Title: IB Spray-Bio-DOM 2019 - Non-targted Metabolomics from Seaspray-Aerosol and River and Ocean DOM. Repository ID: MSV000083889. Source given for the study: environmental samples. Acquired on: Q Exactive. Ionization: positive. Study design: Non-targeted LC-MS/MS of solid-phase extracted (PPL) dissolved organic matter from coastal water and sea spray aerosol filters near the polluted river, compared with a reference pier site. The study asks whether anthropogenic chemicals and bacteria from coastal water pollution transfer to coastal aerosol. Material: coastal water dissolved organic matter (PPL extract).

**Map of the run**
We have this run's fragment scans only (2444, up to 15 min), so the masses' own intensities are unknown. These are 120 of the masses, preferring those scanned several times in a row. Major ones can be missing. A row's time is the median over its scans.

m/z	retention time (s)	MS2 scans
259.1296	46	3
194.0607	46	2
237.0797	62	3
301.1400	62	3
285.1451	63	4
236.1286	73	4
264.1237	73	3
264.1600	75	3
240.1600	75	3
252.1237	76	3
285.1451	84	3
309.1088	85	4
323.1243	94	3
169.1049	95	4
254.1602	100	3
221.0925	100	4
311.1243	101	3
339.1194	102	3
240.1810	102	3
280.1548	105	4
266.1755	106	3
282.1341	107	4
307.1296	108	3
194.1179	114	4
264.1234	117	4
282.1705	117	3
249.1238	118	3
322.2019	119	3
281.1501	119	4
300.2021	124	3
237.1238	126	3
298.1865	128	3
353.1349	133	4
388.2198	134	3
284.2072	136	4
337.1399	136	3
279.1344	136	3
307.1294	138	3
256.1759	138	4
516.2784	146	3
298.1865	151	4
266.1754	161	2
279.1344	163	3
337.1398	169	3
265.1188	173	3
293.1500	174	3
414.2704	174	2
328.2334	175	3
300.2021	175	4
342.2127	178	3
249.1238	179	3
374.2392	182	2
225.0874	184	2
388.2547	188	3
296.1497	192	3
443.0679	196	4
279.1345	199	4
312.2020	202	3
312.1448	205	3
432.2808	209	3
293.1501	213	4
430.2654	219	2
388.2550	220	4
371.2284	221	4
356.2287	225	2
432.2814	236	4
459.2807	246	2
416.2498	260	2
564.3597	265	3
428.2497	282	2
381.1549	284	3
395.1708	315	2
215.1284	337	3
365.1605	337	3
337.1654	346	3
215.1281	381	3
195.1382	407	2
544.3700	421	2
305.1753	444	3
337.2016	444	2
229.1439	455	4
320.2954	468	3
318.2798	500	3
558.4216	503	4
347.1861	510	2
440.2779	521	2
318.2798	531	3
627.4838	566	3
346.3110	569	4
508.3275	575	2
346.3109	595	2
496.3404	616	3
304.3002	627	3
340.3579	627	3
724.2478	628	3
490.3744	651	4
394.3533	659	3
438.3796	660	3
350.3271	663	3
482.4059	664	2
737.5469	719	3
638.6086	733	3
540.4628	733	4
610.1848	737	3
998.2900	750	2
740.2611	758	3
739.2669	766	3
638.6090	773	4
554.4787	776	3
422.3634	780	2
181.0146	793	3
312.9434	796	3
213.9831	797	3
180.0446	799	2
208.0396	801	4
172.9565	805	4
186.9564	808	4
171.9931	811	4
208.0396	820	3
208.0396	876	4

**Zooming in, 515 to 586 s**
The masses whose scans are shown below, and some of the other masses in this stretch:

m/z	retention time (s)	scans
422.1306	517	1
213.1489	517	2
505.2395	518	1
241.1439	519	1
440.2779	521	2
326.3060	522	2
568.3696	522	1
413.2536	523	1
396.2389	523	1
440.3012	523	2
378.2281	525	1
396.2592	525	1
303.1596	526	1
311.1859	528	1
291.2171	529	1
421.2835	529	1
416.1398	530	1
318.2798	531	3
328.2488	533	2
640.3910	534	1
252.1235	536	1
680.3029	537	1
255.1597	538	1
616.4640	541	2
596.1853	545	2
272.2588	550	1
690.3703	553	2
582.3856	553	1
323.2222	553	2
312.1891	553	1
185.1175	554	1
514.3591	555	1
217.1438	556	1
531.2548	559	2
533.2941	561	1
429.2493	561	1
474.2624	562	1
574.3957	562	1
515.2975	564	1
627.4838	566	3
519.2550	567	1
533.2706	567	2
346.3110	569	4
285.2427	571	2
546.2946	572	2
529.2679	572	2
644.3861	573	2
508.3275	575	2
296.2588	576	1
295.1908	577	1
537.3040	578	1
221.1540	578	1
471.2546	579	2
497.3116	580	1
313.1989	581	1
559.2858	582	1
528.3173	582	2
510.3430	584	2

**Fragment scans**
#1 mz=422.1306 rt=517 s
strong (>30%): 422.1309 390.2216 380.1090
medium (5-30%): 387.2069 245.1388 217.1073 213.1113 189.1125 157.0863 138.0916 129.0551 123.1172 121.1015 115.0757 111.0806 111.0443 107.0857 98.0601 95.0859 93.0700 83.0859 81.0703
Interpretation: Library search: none. No formula scored well. Small ions: 157.0863 C8H13O3+, 138.0916 C8H12NO+, 129.0551 C6H9O3+, 123.1172 C9H15+, 121.1015 C9H13+, 115.0757 C6H11O2+, 111.0806 C7H11O+, 111.0443 C6H7O2+, 107.0857 C8H11+, 98.0601 C5H8NO+, 95.0859 C7H11+, 93.0700 C7H9+, 83.0859 C6H11+, 81.0703 C6H9+.

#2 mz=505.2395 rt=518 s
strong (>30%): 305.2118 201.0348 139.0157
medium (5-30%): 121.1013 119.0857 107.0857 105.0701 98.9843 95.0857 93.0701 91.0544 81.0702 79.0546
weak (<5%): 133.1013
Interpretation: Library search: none. No formula scored well. Small ions: 121.1013 C9H13+, 119.0857 C9H11+, 107.0857 C8H11+, 105.0701 C8H9+, 95.0857 C7H11+, 93.0701 C7H9+, 91.0544 C7H7+, 81.0702 C6H9+, 79.0546 C6H7+.

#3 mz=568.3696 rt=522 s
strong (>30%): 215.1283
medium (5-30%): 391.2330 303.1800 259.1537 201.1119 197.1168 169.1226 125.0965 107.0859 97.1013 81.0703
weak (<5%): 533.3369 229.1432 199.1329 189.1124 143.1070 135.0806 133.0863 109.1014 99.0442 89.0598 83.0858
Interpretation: C27H54NO11+; most likely C27H50O11 as [M+NH4]+. No structure assigned. (p = 0.98).
Peak assignments:
81.0703 C6H9+
83.0858 C6H11+
97.1013 C7H13+
99.0442 C5H7O2+
107.0859 C8H11+
125.0965 C8H13O+
169.1226 C10H17O2+
197.1168 C11H17O3+
201.1119 C10H17O4+
215.1283 C11H19O4+
229.1432 C12H21O4+
259.1537 C13H23O5+
303.1800 C15H27O6+
391.2330 C19H35O8+

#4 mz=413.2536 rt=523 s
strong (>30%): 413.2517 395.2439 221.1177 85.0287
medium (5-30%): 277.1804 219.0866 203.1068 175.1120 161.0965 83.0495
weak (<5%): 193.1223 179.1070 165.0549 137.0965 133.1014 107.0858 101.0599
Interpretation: Tentative composition C22H37O7+. (p = 0.80).
Peak assignments:
83.0495 C5H7O+
85.0287 C4H5O2+
101.0599 C5H9O2+
133.1014 C10H13+
161.0965 C11H13O+
175.1120 C12H15O+
203.1068 C13H15O2+
219.0866 C9H15O6+
221.1177 C13H17O3+
277.1804 C17H25O3+
395.2439 C22H35O6+ loss of H2O
413.2517 C22H37O7+ (precursor)

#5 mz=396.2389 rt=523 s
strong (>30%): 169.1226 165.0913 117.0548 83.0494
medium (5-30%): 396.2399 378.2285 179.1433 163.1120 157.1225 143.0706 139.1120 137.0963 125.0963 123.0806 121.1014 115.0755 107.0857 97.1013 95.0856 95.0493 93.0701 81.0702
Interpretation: The ion is C21H34NO6+. (p = 0.97).
Peak assignments:
81.0702 C6H9+
83.0494 C5H7O+
93.0701 C7H9+
95.0493 C6H7O+
95.0856 C7H11+
97.1013 C7H13+
107.0857 C8H11+
115.0755 C6H11O2+
117.0548 C5H9O3+
121.1014 C9H13+
123.0806 C8H11O+
125.0963 C8H13O+
137.0963 C9H13O+
139.1120 C9H15O+
143.0706 C7H11O3+
157.1225 C9H17O2+
163.1120 C11H15O+
165.0913 C10H13O2+
169.1226 C10H17O2+
179.1433 C12H19O+
378.2285 C21H32NO5+ loss of H2O
396.2399 C21H34NO6+ (precursor)

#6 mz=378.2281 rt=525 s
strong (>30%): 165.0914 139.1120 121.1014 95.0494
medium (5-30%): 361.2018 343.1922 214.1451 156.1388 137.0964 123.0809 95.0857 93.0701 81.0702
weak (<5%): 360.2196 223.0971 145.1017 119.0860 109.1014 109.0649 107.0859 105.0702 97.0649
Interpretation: The ion is C21H32NO5+. (p = 1.00).
Peak assignments:
81.0702 C6H9+
93.0701 C7H9+
95.0494 C6H7O+
95.0857 C7H11+
107.0859 C8H11+
109.1014 C8H13+
121.1014 C9H13+
123.0809 C8H11O+
137.0964 C9H13O+
139.1120 C9H15O+
156.1388 C9H18NO+
165.0914 C10H13O2+
214.1451 C11H20NO3+
361.2018 C21H29O5+ loss of NH3

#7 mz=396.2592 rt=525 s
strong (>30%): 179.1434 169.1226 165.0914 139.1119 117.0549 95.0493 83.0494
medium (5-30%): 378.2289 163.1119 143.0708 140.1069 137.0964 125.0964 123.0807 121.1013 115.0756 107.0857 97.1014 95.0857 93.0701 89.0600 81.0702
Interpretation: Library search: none. Formula candidates: C18H38NO8+ 0.74. Assuming C18H38NO8+: fragments: 179.1434 C12H19O+, 169.1226 C10H17O2+, 165.0914 C10H13O2+, 163.1119 C11H15O+, 143.0708 C7H11O3+, 139.1119 C9H15O+, 137.0964 C9H13O+, 125.0964 C8H13O+, 123.0807 C8H11O+, 121.1013 C9H13+, 117.0549 C5H9O3+, 115.0756 C6H11O2+, 107.0857 C8H11+, 97.1014 C7H13+, 95.0857 C7H11+, 95.0493 C6H7O+, 93.0701 C7H9+, 89.0600 C4H9O2+, 83.0494 C5H7O+, 81.0702 C6H9+.

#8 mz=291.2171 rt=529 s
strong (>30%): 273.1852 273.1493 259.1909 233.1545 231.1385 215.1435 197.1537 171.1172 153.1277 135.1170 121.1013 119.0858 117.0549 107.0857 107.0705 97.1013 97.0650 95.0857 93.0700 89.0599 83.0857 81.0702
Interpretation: C15H31O5+; most likely C15H30O5 as [M+H]+. No structure assigned. (p = 0.98). Likely class: Fatty Acyls.
Peak assignments:
81.0702 C6H9+
83.0857 C6H11+
89.0599 C4H9O2+
93.0700 C7H9+
95.0857 C7H11+
97.0650 C6H9O+
97.1013 C7H13+
107.0705 C4H11O3+
107.0857 C8H11+
117.0549 C5H9O3+
119.0858 C9H11+
121.1013 C9H13+
135.1170 C10H15+
153.1277 C10H17O+
197.1537 C12H21O2+
259.1909 C14H27O4+ loss of CH4O

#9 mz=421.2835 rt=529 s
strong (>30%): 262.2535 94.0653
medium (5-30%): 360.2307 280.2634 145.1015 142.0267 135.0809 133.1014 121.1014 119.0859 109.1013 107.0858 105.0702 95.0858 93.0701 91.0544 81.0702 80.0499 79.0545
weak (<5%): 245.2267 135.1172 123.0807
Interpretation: C20H42N2O5P+; most likely C20H41N2O5P as [M+H]+. No structure assigned. (p = 0.95). Likely class: Organic phosphoric acids and derivatives.
Ranked candidates for C20H41N2O5P [M+H]+:
CCCCCCCCCC=CCCC=CC(O)C(N)COP(=O)(O)OCCN (in silico), p=0.16
something else, p=0.84
Peak assignments:
79.0545 C6H7+
80.0499 C5H6N+
81.0702 C6H9+
91.0544 C7H7+
93.0701 C7H9+
94.0653 C6H8N+
95.0858 C7H11+
105.0702 C8H9+
107.0858 C8H11+
109.1013 C8H13+
119.0859 C9H11+
121.1014 C9H13+
123.0807 C8H11O+
133.1014 C10H13+
135.0809 C9H11O+
135.1172 C10H15+
142.0267 C2H9NO4P+
145.1015 C11H13+
245.2267 C18H29+
262.2535 C18H32N+
280.2634 C18H34NO+
360.2307 C18H35NO4P+ loss of C2H7NO

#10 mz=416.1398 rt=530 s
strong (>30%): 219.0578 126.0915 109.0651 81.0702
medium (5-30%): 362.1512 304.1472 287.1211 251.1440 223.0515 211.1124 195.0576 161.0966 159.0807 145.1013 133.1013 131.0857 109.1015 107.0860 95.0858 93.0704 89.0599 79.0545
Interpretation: Tentative composition C20H28Cl2NO4+. (p = 0.69).
Peak assignments:
79.0545 C6H7+
81.0702 C6H9+
93.0704 C7H9+
95.0858 C7H11+
107.0860 C8H11+
109.0651 C7H9O+
109.1015 C8H13+
126.0915 C7H12NO+
131.0857 C10H11+
133.1013 C10H13+
145.1013 C11H13+
159.0807 C11H11O+
161.0966 C11H13O+
195.0576 C11H12ClO+
211.1124 C15H15O+
219.0578 C13H12ClO+
223.0515 C12H12ClO2+
251.1440 C18H19O+
287.1211 C18H20ClO+
304.1472 C18H23ClNO+

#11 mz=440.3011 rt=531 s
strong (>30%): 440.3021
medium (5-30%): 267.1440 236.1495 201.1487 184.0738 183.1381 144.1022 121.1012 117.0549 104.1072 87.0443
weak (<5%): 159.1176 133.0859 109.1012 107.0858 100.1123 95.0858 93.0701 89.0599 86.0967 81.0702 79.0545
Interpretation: LDGTS 14:3, C24H41NO6, [M+H]+; lyso-DGTS or lyso-DGTA betaine lipid by its class-specific fragments.
Peak assignments:
79.0545 C6H7+
81.0702 C6H9+
87.0443 C4H7O2+
93.0701 C7H9+
95.0858 C7H11+
100.1123 C6H14N+
107.0858 C8H11+
109.1012 C8H13+
117.0549 C5H9O3+
121.1012 C9H13+
144.1022 C7H14NO2+
159.1176 C12H15+
183.1381 C11H19O2+
201.1487 C11H21O3+
236.1495 C10H22NO5+
440.3021 C24H42NO6+ (precursor)

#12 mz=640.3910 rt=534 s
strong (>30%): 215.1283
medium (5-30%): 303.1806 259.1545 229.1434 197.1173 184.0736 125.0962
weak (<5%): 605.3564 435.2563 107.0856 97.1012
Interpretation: C30H58NO13+; most likely C30H54O13 as [M+NH4]+. No structure assigned. (p = 0.95). Likely class: Carboxylic acids and derivatives.
Peak assignments:
125.0962 C8H13O+
197.1173 C11H17O3+
215.1283 C11H19O4+
229.1434 C12H21O4+
259.1545 C13H23O5+
303.1806 C15H27O6+

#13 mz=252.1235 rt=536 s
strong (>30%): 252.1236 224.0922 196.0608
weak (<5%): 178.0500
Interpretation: Likely CCOC(=O)c1cc(C(=O)OCC)c(C)nc1C (C13H17NO4, [M+H]+). (p = 0.73). Likely class: Pyridines and derivatives.
Ranked candidates for C13H17NO4 [M+H]+:
CCOC(=O)c1cc(C(=O)OCC)c(C)nc1C, p=0.73
diethyl 2-ethylpyridine-3,5-dicarboxylate, CCOC(=O)c1cnc(CC)c(C(=O)OCC)c1, p=0.08
something else, p=0.19
Peak assignments:
196.0608 C9H10NO4+ loss of C4H8
224.0922 C11H14NO4+ loss of C2H4
252.1236 C13H18NO4+ (precursor)

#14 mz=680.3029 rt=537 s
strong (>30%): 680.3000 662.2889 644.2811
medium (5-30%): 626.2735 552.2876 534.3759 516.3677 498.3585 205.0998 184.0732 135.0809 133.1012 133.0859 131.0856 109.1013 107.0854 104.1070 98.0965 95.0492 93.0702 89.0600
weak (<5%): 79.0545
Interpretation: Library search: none. No formula scored well. Precursor loses 2 H2O to 644.2811. Small ions: 135.0809 C9H11O+, 133.1012 C10H13+, 133.0859 C6H13O3+, 131.0856 C10H11+, 109.1013 C8H13+, 107.0854 C8H11+, 104.1070 C5H14NO+, 98.0965 C6H12N+, 95.0492 C6H7O+, 93.0702 C7H9+, 89.0600 C4H9O2+, 79.0545 C6H7+. Often a marker: 133.0859 (polyethylene glycol unit), 104.1070 (choline), 89.0600 (polyethylene glycol unit); isomers are possible.

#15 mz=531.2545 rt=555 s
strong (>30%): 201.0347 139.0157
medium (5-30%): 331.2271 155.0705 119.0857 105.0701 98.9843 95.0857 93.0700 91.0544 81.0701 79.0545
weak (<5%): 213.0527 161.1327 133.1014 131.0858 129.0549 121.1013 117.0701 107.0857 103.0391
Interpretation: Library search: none. Formula candidates: C26H44O7PS+ 0.10. Small ions: 155.0705 C8H11O3+, 119.0857 C9H11+, 105.0701 C8H9+, 95.0857 C7H11+, 93.0700 C7H9+, 91.0544 C7H7+, 81.0701 C6H9+, 79.0545 C6H7+.

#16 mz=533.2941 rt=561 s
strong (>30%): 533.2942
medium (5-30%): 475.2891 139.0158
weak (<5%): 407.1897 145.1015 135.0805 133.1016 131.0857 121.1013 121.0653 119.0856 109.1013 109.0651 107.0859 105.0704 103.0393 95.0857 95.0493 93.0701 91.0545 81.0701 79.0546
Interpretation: C24H46NaO11+; most likely C24H46O11 as [M+Na]+. No structure assigned. This ion alone may not settle the call. (p = 0.81).
Peak assignments:
79.0546 C6H7+
81.0701 C6H9+
91.0545 C7H7+
93.0701 C7H9+
95.0493 C6H7O+
95.0857 C7H11+
103.0393 C4H7O3+
105.0704 C8H9+
107.0859 C8H11+
109.0651 C7H9O+
109.1013 C8H13+
119.0856 C9H11+
121.0653 C8H9O+
121.1013 C9H13+
131.0857 C10H11+
133.1016 C10H13+
135.0805 C9H11O+
145.1015 C11H13+
407.1897 C16H32NaO10+
475.2891 C22H44NaO9+ loss of C2H2O2
533.2942 C24H46NaO11+ (precursor)

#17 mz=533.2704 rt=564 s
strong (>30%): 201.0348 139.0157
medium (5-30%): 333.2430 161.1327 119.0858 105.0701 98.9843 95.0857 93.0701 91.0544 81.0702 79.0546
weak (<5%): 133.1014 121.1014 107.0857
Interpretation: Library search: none. Formula candidates: C26H46O7PS+ 0.10. Small ions: 161.1327 C12H17+, 119.0858 C9H11+, 105.0701 C8H9+, 95.0857 C7H11+, 93.0701 C7H9+, 91.0544 C7H7+, 81.0702 C6H9+, 79.0546 C6H7+.

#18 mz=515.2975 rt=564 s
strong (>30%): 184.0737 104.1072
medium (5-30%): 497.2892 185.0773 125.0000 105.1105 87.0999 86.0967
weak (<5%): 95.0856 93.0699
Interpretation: Tentatively the lipid LPC 18:5 (C26H44NO7P, [M+H]+). The selected precursor is its M+1 isotope peak. (p = 0.52)

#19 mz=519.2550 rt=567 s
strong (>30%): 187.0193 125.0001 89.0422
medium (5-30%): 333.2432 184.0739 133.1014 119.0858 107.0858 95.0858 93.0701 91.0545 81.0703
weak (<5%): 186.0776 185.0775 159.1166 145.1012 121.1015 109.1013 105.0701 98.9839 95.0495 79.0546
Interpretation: Tentative composition C25H44O7PS+. (p = 0.58).
Peak assignments:
81.0703 C6H9+
89.0422 C4H9S+
91.0545 C7H7+
93.0701 C7H9+
95.0858 C7H11+
105.0701 C8H9+
107.0858 C8H11+
109.1013 C8H13+
119.0858 C9H11+
121.1015 C9H13+
125.0001 C2H6O4P+
133.1014 C10H13+
187.0193 C4H12O4PS+
333.2432 C21H33O3+

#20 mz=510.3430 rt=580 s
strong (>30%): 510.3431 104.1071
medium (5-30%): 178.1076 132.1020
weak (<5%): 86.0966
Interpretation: [M+H]+ of C28H47NO7; probably LDGCC 18:4, CCC=CCC=CCC=CCC=CCCCCC(=O)OCC(O)COC(OCC[N+](C)(C)C)C(=O)[O-] or a near isomer. (p = 0.78). Likely class: Fatty Acyls.
Peak assignments:
86.0966 C5H12N+
104.1071 C5H14NO+
132.1020 C6H14NO2+
178.1076 C7H16NO4+
510.3431 C28H48NO7+ (precursor)

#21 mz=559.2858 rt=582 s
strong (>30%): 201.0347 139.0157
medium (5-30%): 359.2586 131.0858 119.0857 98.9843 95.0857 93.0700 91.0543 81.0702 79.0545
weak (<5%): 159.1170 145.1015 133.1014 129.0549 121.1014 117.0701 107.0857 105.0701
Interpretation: Tentative composition C28H48O7PS+. (p = 0.85).
Peak assignments:
79.0545 C6H7+
81.0702 C6H9+
91.0543 C7H7+
93.0700 C7H9+
95.0857 C7H11+
98.9843 H4O4P+
105.0701 C8H9+
107.0857 C8H11+
117.0701 C9H9+
119.0857 C9H11+
131.0858 C10H11+
139.0157 C3H8O4P+
359.2586 C23H35O3+

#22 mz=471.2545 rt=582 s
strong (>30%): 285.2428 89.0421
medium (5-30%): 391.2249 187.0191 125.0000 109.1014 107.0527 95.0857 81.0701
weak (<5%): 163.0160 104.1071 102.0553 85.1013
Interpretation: Tentative composition C21H44O7PS+. (p = 0.54).
Peak assignments:
81.0701 C6H9+
85.1013 C6H13+
89.0421 C4H9S+
95.0857 C7H11+
107.0527 C4H11OS+
109.1014 C8H13+
125.0000 C2H6O4P+
285.2428 C17H33O3+
391.2249 C19H36O6P+

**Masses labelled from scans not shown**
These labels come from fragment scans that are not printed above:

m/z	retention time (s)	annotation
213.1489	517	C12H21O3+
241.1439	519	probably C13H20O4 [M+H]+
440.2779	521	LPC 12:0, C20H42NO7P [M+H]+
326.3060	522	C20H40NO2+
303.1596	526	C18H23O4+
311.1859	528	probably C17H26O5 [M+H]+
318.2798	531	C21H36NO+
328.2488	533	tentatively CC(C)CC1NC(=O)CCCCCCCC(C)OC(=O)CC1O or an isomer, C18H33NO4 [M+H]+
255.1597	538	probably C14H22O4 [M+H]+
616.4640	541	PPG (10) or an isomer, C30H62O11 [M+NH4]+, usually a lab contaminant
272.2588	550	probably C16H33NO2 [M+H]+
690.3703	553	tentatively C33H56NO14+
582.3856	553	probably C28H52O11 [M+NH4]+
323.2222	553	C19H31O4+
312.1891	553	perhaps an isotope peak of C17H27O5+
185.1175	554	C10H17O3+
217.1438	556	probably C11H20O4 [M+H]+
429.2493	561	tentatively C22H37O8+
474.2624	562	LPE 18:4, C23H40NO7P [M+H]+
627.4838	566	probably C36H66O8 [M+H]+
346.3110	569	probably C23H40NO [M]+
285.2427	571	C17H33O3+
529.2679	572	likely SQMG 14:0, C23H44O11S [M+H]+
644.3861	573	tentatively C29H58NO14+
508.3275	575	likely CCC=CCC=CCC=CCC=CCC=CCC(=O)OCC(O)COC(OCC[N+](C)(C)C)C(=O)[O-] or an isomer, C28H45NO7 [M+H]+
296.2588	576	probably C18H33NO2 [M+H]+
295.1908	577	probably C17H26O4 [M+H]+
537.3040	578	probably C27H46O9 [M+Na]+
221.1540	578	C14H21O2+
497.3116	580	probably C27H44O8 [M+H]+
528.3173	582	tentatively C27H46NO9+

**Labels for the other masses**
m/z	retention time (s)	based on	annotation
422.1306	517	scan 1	unassigned
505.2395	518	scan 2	unassigned
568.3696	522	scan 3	probably C27H50O11 [M+NH4]+
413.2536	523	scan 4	tentatively C22H37O7+
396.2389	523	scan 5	C21H34NO6+
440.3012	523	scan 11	LDGTS 14:3, C24H41NO6 [M+H]+
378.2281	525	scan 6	C21H32NO5+
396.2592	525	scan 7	unassigned
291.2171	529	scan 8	probably C15H30O5 [M+H]+
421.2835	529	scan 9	probably C20H41N2O5P [M+H]+
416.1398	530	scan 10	tentatively C20H28Cl2NO4+
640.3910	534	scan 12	probably C30H54O13 [M+NH4]+
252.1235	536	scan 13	likely CCOC(=O)c1cc(C(=O)OCC)c(C)nc1C, C13H17NO4 [M+H]+
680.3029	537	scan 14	unassigned
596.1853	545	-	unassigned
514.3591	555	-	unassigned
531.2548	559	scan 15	unassigned
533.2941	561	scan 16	probably C24H46O11 [M+Na]+
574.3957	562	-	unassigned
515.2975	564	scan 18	perhaps an isotope peak of C26H45NO7P+
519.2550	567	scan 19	tentatively C25H44O7PS+
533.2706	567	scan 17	unassigned
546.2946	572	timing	probably [M+NH4]+ of the molecule that gives 529.2679 (likely SQMG 14:0)
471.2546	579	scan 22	tentatively C21H44O7PS+
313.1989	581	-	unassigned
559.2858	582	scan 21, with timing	tentatively C28H48O7PS+, though it may just be [M+2Na-H]+ of the molecule that gives 537.3040 (C27H46O9)
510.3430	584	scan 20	likely LDGCC 18:4 or an isomer, C28H47NO7 [M+H]+

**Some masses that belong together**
- At 572 s, 2 masses probably come from one molecule, likely SQMG 14:0 (C23H44O11S): 529.2679 [M+H]+ and 546.2946 [M+NH4]+.